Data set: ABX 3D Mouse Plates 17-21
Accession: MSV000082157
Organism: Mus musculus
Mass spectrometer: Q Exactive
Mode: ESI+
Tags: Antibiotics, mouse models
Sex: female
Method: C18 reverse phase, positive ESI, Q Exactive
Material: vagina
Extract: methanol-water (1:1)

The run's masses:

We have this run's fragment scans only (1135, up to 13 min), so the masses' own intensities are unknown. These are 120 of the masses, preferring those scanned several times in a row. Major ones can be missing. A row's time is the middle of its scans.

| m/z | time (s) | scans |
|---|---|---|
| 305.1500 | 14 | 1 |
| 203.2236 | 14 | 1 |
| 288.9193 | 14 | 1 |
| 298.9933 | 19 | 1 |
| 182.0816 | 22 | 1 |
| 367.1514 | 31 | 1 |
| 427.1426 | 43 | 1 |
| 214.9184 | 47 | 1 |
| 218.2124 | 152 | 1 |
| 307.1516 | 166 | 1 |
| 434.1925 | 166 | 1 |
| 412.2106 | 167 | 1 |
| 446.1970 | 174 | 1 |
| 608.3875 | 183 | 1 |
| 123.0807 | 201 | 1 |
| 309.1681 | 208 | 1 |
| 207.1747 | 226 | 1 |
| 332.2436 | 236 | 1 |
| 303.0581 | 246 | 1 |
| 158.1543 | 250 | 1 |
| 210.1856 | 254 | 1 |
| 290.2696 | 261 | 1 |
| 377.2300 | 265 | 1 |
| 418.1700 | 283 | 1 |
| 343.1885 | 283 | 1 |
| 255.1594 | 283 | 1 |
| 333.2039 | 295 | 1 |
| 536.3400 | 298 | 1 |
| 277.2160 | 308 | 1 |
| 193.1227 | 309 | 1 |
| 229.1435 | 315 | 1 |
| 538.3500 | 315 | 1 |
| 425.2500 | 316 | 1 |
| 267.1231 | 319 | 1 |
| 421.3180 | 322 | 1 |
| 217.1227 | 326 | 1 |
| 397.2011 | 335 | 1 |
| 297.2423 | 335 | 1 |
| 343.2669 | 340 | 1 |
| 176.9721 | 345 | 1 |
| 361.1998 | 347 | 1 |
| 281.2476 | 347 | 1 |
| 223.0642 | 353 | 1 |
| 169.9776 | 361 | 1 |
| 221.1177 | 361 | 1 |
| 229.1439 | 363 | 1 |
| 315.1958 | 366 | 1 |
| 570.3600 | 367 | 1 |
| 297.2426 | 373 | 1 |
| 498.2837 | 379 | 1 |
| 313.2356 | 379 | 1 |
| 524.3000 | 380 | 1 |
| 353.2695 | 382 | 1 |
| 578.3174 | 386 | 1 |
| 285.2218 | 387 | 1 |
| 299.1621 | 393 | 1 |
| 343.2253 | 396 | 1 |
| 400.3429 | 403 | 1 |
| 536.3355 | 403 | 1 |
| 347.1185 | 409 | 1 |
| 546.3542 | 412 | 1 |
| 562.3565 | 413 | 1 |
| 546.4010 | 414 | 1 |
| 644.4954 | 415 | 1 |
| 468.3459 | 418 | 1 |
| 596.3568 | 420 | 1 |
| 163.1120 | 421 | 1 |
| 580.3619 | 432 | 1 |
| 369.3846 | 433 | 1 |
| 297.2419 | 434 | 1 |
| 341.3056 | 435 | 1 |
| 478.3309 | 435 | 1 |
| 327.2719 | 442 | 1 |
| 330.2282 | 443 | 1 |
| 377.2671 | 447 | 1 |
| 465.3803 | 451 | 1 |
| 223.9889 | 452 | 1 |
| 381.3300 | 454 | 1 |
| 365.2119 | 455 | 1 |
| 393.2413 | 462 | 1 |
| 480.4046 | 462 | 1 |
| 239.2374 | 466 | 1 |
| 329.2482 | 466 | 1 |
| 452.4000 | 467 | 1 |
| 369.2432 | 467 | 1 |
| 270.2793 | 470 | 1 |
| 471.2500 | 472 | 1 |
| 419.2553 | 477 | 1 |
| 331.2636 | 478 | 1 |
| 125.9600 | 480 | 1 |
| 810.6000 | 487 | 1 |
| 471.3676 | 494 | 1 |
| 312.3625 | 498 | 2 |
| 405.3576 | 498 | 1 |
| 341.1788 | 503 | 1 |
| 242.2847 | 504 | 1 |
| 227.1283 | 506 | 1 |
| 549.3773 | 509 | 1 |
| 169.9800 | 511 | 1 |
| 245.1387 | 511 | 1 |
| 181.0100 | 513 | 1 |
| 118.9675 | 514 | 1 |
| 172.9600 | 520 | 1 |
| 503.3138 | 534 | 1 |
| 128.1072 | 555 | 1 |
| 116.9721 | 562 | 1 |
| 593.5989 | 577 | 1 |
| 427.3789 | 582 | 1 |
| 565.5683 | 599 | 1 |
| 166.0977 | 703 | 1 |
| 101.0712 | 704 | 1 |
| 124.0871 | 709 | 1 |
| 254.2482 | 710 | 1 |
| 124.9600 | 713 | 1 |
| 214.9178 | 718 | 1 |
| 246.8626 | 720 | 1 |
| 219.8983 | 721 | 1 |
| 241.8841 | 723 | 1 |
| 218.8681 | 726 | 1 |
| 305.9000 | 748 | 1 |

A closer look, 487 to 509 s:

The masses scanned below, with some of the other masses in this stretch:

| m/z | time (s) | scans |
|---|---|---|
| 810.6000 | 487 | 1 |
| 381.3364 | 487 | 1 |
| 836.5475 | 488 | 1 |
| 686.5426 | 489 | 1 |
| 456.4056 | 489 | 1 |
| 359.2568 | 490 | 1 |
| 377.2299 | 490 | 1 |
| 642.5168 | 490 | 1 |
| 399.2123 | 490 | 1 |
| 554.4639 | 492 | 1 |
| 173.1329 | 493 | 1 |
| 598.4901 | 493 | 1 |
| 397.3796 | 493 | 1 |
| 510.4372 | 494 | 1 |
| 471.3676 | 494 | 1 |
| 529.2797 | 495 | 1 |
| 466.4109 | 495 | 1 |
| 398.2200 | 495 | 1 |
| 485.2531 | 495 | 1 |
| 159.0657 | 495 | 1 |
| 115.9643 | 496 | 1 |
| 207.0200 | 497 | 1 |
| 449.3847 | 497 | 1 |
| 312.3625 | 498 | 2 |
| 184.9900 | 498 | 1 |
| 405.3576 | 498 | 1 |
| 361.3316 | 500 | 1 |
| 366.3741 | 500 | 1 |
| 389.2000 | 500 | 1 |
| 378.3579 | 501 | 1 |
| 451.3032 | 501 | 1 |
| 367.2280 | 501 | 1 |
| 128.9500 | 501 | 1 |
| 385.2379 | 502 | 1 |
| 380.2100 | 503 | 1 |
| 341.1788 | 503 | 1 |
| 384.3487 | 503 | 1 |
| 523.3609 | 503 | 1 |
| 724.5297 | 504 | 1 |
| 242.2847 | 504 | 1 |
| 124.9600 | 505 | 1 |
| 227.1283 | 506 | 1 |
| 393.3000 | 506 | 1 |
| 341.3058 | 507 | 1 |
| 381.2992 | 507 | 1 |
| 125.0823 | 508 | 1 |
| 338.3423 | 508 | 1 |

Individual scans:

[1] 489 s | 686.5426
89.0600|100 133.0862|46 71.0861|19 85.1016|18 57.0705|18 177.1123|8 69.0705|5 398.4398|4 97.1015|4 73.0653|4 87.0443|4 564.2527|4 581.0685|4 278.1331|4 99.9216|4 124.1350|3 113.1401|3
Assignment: Tentatively CCCCCCCCCCCCCCCOCCOCCOCCOCCOCCOCCOCCOCCOCCOCCO or a related isomer (C35H72O11, [M+NH4]+). Estimated probability 0.52. Likely class: Organooxygen compounds.
Annotated peaks:
- 57.0705 = C4H9+
- 69.0705 = C5H9+
- 71.0861 = C5H11+
- 73.0653 = C4H9O+
- 85.1016 = C6H13+
- 87.0443 = C4H7O2+
- 89.0600 = C4H9O2+
- 97.1015 = C7H13+
- 133.0862 = C6H13O3+
- 177.1123 = C8H17O4+
Candidates for C35H72O11 [M+NH4]+, with the chance of each:
- CCCCCCCCCCCCCCCOCCOCCOCCOCCOCCOCCOCCOCCOCCOCCO (0.40)
- something else (0.60)

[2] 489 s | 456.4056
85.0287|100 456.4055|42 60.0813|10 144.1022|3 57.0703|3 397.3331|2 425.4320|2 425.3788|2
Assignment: Fragments are those of a acylcarnitine. Mass fits CAR 20:0, C27H53NO4, as [M+H]+. The spectrum gives chain length, not branching or attachment site.
Annotated peaks:
- 60.0813 = C3H10N+
- 85.0287 = C4H5O2+
- 456.4055 = precursor

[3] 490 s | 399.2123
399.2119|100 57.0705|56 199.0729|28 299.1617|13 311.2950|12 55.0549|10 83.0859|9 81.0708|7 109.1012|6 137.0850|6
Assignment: Fragments with one fitting formula: 109.1012 C8H13+, 83.0859 C6H11+, 81.0708 C6H9+, 57.0705 C4H9+, 55.0549 C4H7+.

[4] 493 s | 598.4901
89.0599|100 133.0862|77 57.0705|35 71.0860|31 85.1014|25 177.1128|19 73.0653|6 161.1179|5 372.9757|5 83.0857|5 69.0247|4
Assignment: Tentatively CCCCCCCCCCCCCCCOCCOCCOCCOCCOCCOCCOCCOCCO or a related isomer (C31H64O9, [M+NH4]+). Estimated probability 0.63. Likely class: Organooxygen compounds.
Annotated peaks:
- 57.0705 = C4H9+
- 71.0860 = C5H11+
- 73.0653 = C4H9O+
- 83.0857 = C6H11+
- 85.1014 = C6H13+
- 161.1179 = C8H17O3+

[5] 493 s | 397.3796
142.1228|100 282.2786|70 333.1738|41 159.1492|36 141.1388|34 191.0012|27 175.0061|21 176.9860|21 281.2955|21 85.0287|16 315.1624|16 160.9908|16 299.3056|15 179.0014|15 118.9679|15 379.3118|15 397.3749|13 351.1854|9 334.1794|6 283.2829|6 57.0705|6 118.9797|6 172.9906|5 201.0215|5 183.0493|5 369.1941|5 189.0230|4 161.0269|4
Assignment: Ion formula probably C24H49N2O2+. Estimated probability 0.81.
Annotated peaks:
- 57.0705 = C4H9+
- 85.0287 = C4H5O2+
- 141.1388 = C8H17N2+
- 142.1228 = C8H16NO+
- 159.1492 = C8H19N2O+
- 281.2955 = C18H37N2+ loss of C6H12O2
- 282.2786 = C18H36NO+ loss of C6H13NO
- 299.3056 = C18H39N2O+ loss of C6H10O
Candidates for C24H48N2O2 [M+H]+, with the chance of each:
- N-(8-amino-8-oxooctyl)hexadecanamide, CCCCCCCCCCCCCCCC(=O)NCCCCCCCC(N)=O (0.39)
- N-[4-(butylamino)-4-oxobutyl]hexadecanamide, CCCCCCCCCCCCCCCC(=O)NCCCC(=O)NCCCC (0.07)
- something else (0.54)

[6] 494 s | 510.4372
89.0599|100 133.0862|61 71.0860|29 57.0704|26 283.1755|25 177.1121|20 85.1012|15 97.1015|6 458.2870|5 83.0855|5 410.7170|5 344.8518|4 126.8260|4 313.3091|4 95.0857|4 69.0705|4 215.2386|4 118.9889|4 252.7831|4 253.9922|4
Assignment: Tentatively CCCCCCCCCCCCCCCOCCOCCOCCOCCOCCOCCO or a related isomer (C27H56O7, [M+NH4]+). Estimated probability 0.64.
Annotated peaks:
- 57.0704 = C4H9+
- 69.0705 = C5H9+
- 71.0860 = C5H11+
- 83.0855 = C6H11+
- 85.1012 = C6H13+
- 95.0857 = C7H11+
- 97.1015 = C7H13+
- 283.1755 = C12H27O7+

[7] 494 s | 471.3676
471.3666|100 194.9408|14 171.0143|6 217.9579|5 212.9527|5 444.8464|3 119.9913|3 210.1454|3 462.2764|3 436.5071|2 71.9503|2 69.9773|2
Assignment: The ion is C25H52NaO6+. This ion alone may not settle the call.

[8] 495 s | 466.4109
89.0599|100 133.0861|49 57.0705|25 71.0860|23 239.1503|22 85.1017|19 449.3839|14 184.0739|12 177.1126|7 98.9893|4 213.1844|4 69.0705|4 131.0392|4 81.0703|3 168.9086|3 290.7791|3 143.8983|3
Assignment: Tentatively CCCCCCCCCCCCCCCOCCOCCOCCOCCOCCO or a related isomer (C25H52O6, [M+NH4]+). Estimated probability 0.57. Likely class: Organooxygen compounds.
Annotated peaks:
- 57.0705 = C4H9+
- 71.0860 = C5H11+
- 85.1017 = C6H13+
- 239.1503 = C10H23O6+
- 449.3839 = C25H53O6+ loss of NH3

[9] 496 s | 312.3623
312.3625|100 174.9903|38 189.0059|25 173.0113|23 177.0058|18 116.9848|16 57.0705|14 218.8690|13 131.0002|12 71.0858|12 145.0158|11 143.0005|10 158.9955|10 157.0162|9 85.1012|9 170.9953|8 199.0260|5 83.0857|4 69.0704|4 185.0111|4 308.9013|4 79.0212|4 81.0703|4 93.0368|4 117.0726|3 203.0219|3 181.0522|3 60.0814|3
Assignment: Ion formula probably C21H46N+. This scan alone may not settle the call. Some main peaks are unassigned, so the spectrum may be mixed.

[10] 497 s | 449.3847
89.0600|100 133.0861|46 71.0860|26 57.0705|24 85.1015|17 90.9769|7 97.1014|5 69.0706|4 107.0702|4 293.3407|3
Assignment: Appears at about the same time as scan 8, and together they fit one molecule, C25H52O6, as [M+NH4]+ there and [M+H]+ here. Tentatively CCCCCCCCCCCCCCCOCCOCCOCCOCCOCCO or a related isomer (C25H52O6, [M+H]+). Estimated probability 0.62. Likely class: Organooxygen compounds.
Annotated peaks:
- 57.0705 = C4H9+
- 71.0860 = C5H11+
- 85.1015 = C6H13+
- 97.1014 = C7H13+

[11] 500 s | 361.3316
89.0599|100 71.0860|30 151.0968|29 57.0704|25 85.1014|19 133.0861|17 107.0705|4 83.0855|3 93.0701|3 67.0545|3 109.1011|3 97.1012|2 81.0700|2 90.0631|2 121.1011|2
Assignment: Tentatively 2-[2-(2-pentadecoxyethoxy)ethoxy]ethanol, CCCCCCCCCCCCCCCOCCOCCOCCO or a related isomer (C21H44O4, [M+H]+). Estimated probability 0.66. Likely class: Organooxygen compounds.
Annotated peaks:
- 57.0704 = C4H9+
- 71.0860 = C5H11+
- 85.1014 = C6H13+
- 151.0968 = C6H15O4+

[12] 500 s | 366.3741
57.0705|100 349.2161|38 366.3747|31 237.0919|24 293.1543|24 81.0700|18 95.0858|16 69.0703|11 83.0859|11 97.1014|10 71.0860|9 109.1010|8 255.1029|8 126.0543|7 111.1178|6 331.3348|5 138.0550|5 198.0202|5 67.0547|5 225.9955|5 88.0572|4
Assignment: Ion formula probably C24H48NO+. Estimated probability 0.67.
Annotated peaks:
- 57.0705 = C4H9+
- 67.0547 = C5H7+
- 69.0703 = C5H9+
- 71.0860 = C5H11+
- 81.0700 = C6H9+
- 83.0859 = C6H11+
- 95.0858 = C7H11+
- 97.1014 = C7H13+
- 109.1010 = C8H13+
- 111.1178 = C8H15+
- 366.3747 = precursor

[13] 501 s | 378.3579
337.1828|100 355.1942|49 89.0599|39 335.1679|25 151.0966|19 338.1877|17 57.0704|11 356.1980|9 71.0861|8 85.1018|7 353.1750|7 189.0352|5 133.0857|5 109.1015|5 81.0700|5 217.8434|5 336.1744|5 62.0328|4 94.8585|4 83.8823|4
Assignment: Appears at about the same time as scan 11, and together they fit one molecule, C21H44O4, as [M+H]+ there and [M+NH4]+ here. That would make the ion C21H48NO4+.

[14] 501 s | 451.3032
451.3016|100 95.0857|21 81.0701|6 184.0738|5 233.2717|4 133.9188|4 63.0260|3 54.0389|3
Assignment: Ion formula probably C24H44NaO6+. Estimated probability 0.50.
Annotated peaks:
- 81.0701 = C6H9+
- 95.0857 = C7H11+
- 451.3016 = precursor
Candidates for C24H44O6 [M+Na]+, with the chance of each:
- CCCCCCCCCCCCCCCCCCOC1=C(O)C(=O)OC1C(O)CO (0.11)
- something else (0.89)

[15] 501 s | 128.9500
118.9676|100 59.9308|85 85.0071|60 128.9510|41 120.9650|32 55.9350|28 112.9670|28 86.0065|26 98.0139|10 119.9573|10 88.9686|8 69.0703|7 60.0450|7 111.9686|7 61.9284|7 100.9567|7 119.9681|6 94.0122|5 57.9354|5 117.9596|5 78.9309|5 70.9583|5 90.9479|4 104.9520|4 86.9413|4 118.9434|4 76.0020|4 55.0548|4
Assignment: Likely inorganic or metal-containing ion. Estimated probability 0.80.

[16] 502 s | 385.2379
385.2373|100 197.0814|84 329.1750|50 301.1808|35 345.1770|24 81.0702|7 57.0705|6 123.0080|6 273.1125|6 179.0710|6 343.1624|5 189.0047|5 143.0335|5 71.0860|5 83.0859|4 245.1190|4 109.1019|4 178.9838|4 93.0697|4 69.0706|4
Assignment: Likely formula C24H32O4 ([M+H]+, ion C24H33O4+). Estimated probability 0.73.
Annotated peaks:
- 57.0705 = C4H9+
- 69.0706 = C5H9+
- 71.0860 = C5H11+
- 81.0702 = C6H9+
- 83.0859 = C6H11+
- 93.0697 = C7H9+
- 109.1019 = C8H13+
- 143.0335 = C6H7O4+
- 179.0710 = C10H11O3+
- 197.0814 = C10H13O4+ loss of C14H20
- 245.1190 = C15H17O3+ loss of C9H16O
- 273.1125 = C16H17O4+ loss of C8H16
- 301.1808 = C19H25O3+ loss of C5H8O
- 329.1750 = C20H25O4+ loss of C4H8
- 385.2373 = precursor

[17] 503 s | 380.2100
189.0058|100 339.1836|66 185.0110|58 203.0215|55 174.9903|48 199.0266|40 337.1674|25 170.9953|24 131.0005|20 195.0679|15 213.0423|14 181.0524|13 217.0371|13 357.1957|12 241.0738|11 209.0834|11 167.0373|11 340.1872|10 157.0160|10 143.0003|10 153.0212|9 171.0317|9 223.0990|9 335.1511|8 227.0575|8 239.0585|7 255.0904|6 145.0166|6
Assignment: Likely metal adduct ion. Estimated probability 0.87.

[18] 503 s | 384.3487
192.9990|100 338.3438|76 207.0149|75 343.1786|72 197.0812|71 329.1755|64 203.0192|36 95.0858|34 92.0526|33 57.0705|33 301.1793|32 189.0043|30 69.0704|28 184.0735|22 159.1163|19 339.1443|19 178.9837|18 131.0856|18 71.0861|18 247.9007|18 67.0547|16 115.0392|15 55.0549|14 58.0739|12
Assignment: Ion formula probably C23H46NO3+. Some main peaks are unassigned, so the spectrum may be mixed.

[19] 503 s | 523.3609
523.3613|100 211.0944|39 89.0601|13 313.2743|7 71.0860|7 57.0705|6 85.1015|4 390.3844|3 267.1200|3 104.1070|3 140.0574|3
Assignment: Ion formula probably C28H52NaO7+.
Annotated peaks:
- 57.0705 = C4H9+
- 71.0860 = C5H11+
- 85.1015 = C6H13+
- 211.0944 = C9H16NaO4+
- 267.1200 = C12H20NaO5+
- 313.2743 = C19H37O3+
- 523.3613 = precursor

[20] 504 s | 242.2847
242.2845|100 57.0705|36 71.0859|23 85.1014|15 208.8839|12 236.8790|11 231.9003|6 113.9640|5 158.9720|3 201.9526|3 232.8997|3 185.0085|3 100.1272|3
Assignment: The ion is C16H36N+. Estimated probability 1.00. Likely class: Organonitrogen compounds.
Annotated peaks:
- 57.0705 = C4H9+ loss of C12H27N
- 71.0859 = C5H11+ loss of C11H25N
- 85.1014 = C6H13+ loss of C10H23N
- 242.2845 = precursor

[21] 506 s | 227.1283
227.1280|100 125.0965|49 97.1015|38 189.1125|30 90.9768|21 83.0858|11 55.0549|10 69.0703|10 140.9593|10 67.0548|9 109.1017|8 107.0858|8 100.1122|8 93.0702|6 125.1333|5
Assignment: The ion is C12H19O4+. Estimated probability 0.99.
Annotated peaks:
- 55.0549 = C4H7+ loss of C8H12O4
- 67.0548 = C5H7+ loss of C7H12O4
- 69.0703 = C5H9+ loss of C7H10O4
- 83.0858 = C6H11+ loss of C6H8O4
- 93.0702 = C7H9+ loss of C5H10O4
- 97.1015 = C7H13+ loss of C5H6O4
- 107.0858 = C8H11+ loss of C4H8O4
- 109.1017 = C8H13+ loss of C4H6O4
- 125.0965 = C8H13O+ loss of C4H6O3
- 125.1333 = C9H17+ loss of C3H2O4
- 189.1125 = C9H17O4+ loss of C3H2
- 227.1280 = precursor

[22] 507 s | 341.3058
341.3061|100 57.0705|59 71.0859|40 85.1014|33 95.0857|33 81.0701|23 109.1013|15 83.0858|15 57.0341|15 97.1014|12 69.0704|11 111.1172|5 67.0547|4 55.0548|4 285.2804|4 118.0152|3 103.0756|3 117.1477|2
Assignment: The ion is C21H41O3+. Estimated probability 1.00. Likely class: Glycerolipids.
Annotated peaks:
- 55.0548 = C4H7+
- 57.0341 = C3H5O+
- 57.0705 = C4H9+
- 67.0547 = C5H7+
- 69.0704 = C5H9+
- 71.0859 = C5H11+
- 81.0701 = C6H9+
- 83.0858 = C6H11+
- 85.1014 = C6H13+
- 95.0857 = C7H11+
- 97.1014 = C7H13+
- 103.0756 = C5H11O2+
- 109.1013 = C8H13+
- 111.1172 = C8H15+
- 285.2804 = C18H37O2+ loss of C3H4O
- 341.3061 = precursor

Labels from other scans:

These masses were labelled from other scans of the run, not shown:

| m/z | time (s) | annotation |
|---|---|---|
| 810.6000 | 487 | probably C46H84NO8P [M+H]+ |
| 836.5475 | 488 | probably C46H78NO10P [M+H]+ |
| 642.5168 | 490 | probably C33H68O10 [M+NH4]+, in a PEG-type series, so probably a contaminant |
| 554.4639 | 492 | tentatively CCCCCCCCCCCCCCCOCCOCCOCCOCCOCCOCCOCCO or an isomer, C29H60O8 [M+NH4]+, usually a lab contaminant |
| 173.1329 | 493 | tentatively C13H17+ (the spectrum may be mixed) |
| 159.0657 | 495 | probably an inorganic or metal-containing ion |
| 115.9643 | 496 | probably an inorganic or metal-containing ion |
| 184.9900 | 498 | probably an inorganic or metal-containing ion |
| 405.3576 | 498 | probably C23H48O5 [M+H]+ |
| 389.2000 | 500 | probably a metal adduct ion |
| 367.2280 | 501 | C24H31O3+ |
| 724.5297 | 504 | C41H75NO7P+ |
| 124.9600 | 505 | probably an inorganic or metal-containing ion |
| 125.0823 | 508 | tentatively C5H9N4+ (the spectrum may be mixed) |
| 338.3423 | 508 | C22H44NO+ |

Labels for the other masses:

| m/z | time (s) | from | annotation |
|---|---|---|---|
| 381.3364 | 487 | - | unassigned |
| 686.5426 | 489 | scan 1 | tentatively CCCCCCCCCCCCCCCOCCOCCOCCOCCOCCOCCOCCOCCOCCOCCO or an isomer, C35H72O11 [M+NH4]+, usually a lab contaminant |
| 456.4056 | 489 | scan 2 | CAR 20:0, C27H53NO4 [M+H]+ |
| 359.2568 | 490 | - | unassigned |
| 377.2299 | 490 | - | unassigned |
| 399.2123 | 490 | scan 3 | unassigned |
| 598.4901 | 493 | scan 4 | tentatively CCCCCCCCCCCCCCCOCCOCCOCCOCCOCCOCCOCCOCCO or an isomer, C31H64O9 [M+NH4]+, usually a lab contaminant |
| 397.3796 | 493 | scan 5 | tentatively C24H49N2O2+ |
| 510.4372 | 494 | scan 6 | tentatively CCCCCCCCCCCCCCCOCCOCCOCCOCCOCCOCCO or an isomer, C27H56O7 [M+NH4]+, usually a lab contaminant |
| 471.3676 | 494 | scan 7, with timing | probably [M+Na]+ of the molecule that gives 449.3847 (tentatively CCCCCCCCCCCCCCCOCCOCCOCCOCCOCCO or an isomer), usually a lab contaminant |
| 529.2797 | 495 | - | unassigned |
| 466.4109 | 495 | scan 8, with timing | probably [M+NH4]+ of the molecule that gives 449.3847 (tentatively CCCCCCCCCCCCCCCOCCOCCOCCOCCOCCO or an isomer), usually a lab contaminant |
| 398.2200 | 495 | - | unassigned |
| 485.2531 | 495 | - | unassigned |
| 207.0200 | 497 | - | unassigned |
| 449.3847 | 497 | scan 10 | tentatively CCCCCCCCCCCCCCCOCCOCCOCCOCCOCCO or an isomer, C25H52O6 [M+H]+, usually a lab contaminant |
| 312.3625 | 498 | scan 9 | tentatively C21H46N+ (the spectrum may be mixed) |
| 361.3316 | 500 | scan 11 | tentatively 2-[2-(2-pentadecoxyethoxy)ethoxy]ethanol or an isomer, C21H44O4 [M+H]+, usually a lab contaminant |
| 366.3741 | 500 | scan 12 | tentatively C24H48NO+ |
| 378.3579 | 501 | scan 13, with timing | probably [M+NH4]+ of the molecule that gives 361.3316 (tentatively 2-[2-(2-pentadecoxyethoxy)ethoxy]ethanol or an isomer), usually a lab contaminant |
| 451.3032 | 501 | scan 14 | tentatively C24H44NaO6+ |
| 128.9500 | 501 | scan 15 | probably an inorganic or metal-containing ion |
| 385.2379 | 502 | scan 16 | probably C24H32O4 [M+H]+ |
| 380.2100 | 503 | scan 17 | probably a metal adduct ion |
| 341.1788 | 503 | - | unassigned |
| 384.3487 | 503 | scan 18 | tentatively C23H46NO3+ (the spectrum may be mixed) |
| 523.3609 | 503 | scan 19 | tentatively C28H52NaO7+ |
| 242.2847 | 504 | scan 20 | C16H36N+ |
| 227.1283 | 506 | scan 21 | C12H19O4+ |
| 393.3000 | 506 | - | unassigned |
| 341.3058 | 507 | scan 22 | C21H41O3+ |
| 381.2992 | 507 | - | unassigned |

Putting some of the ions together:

- At 497 s, 3 masses probably come from one molecule, tentatively CCCCCCCCCCCCCCCOCCOCCOCCOCCOCCO or an isomer (C25H52O6), usually a lab contaminant: 449.3847 [M+H]+, 471.3676 [M+Na]+ and 466.4109 [M+NH4]+.
- At 500 s, 2 masses probably come from one molecule, tentatively 2-[2-(2-pentadecoxyethoxy)ethoxy]ethanol or an isomer (C21H44O4), usually a lab contaminant: 361.3316 [M+H]+ and 378.3579 [M+NH4]+.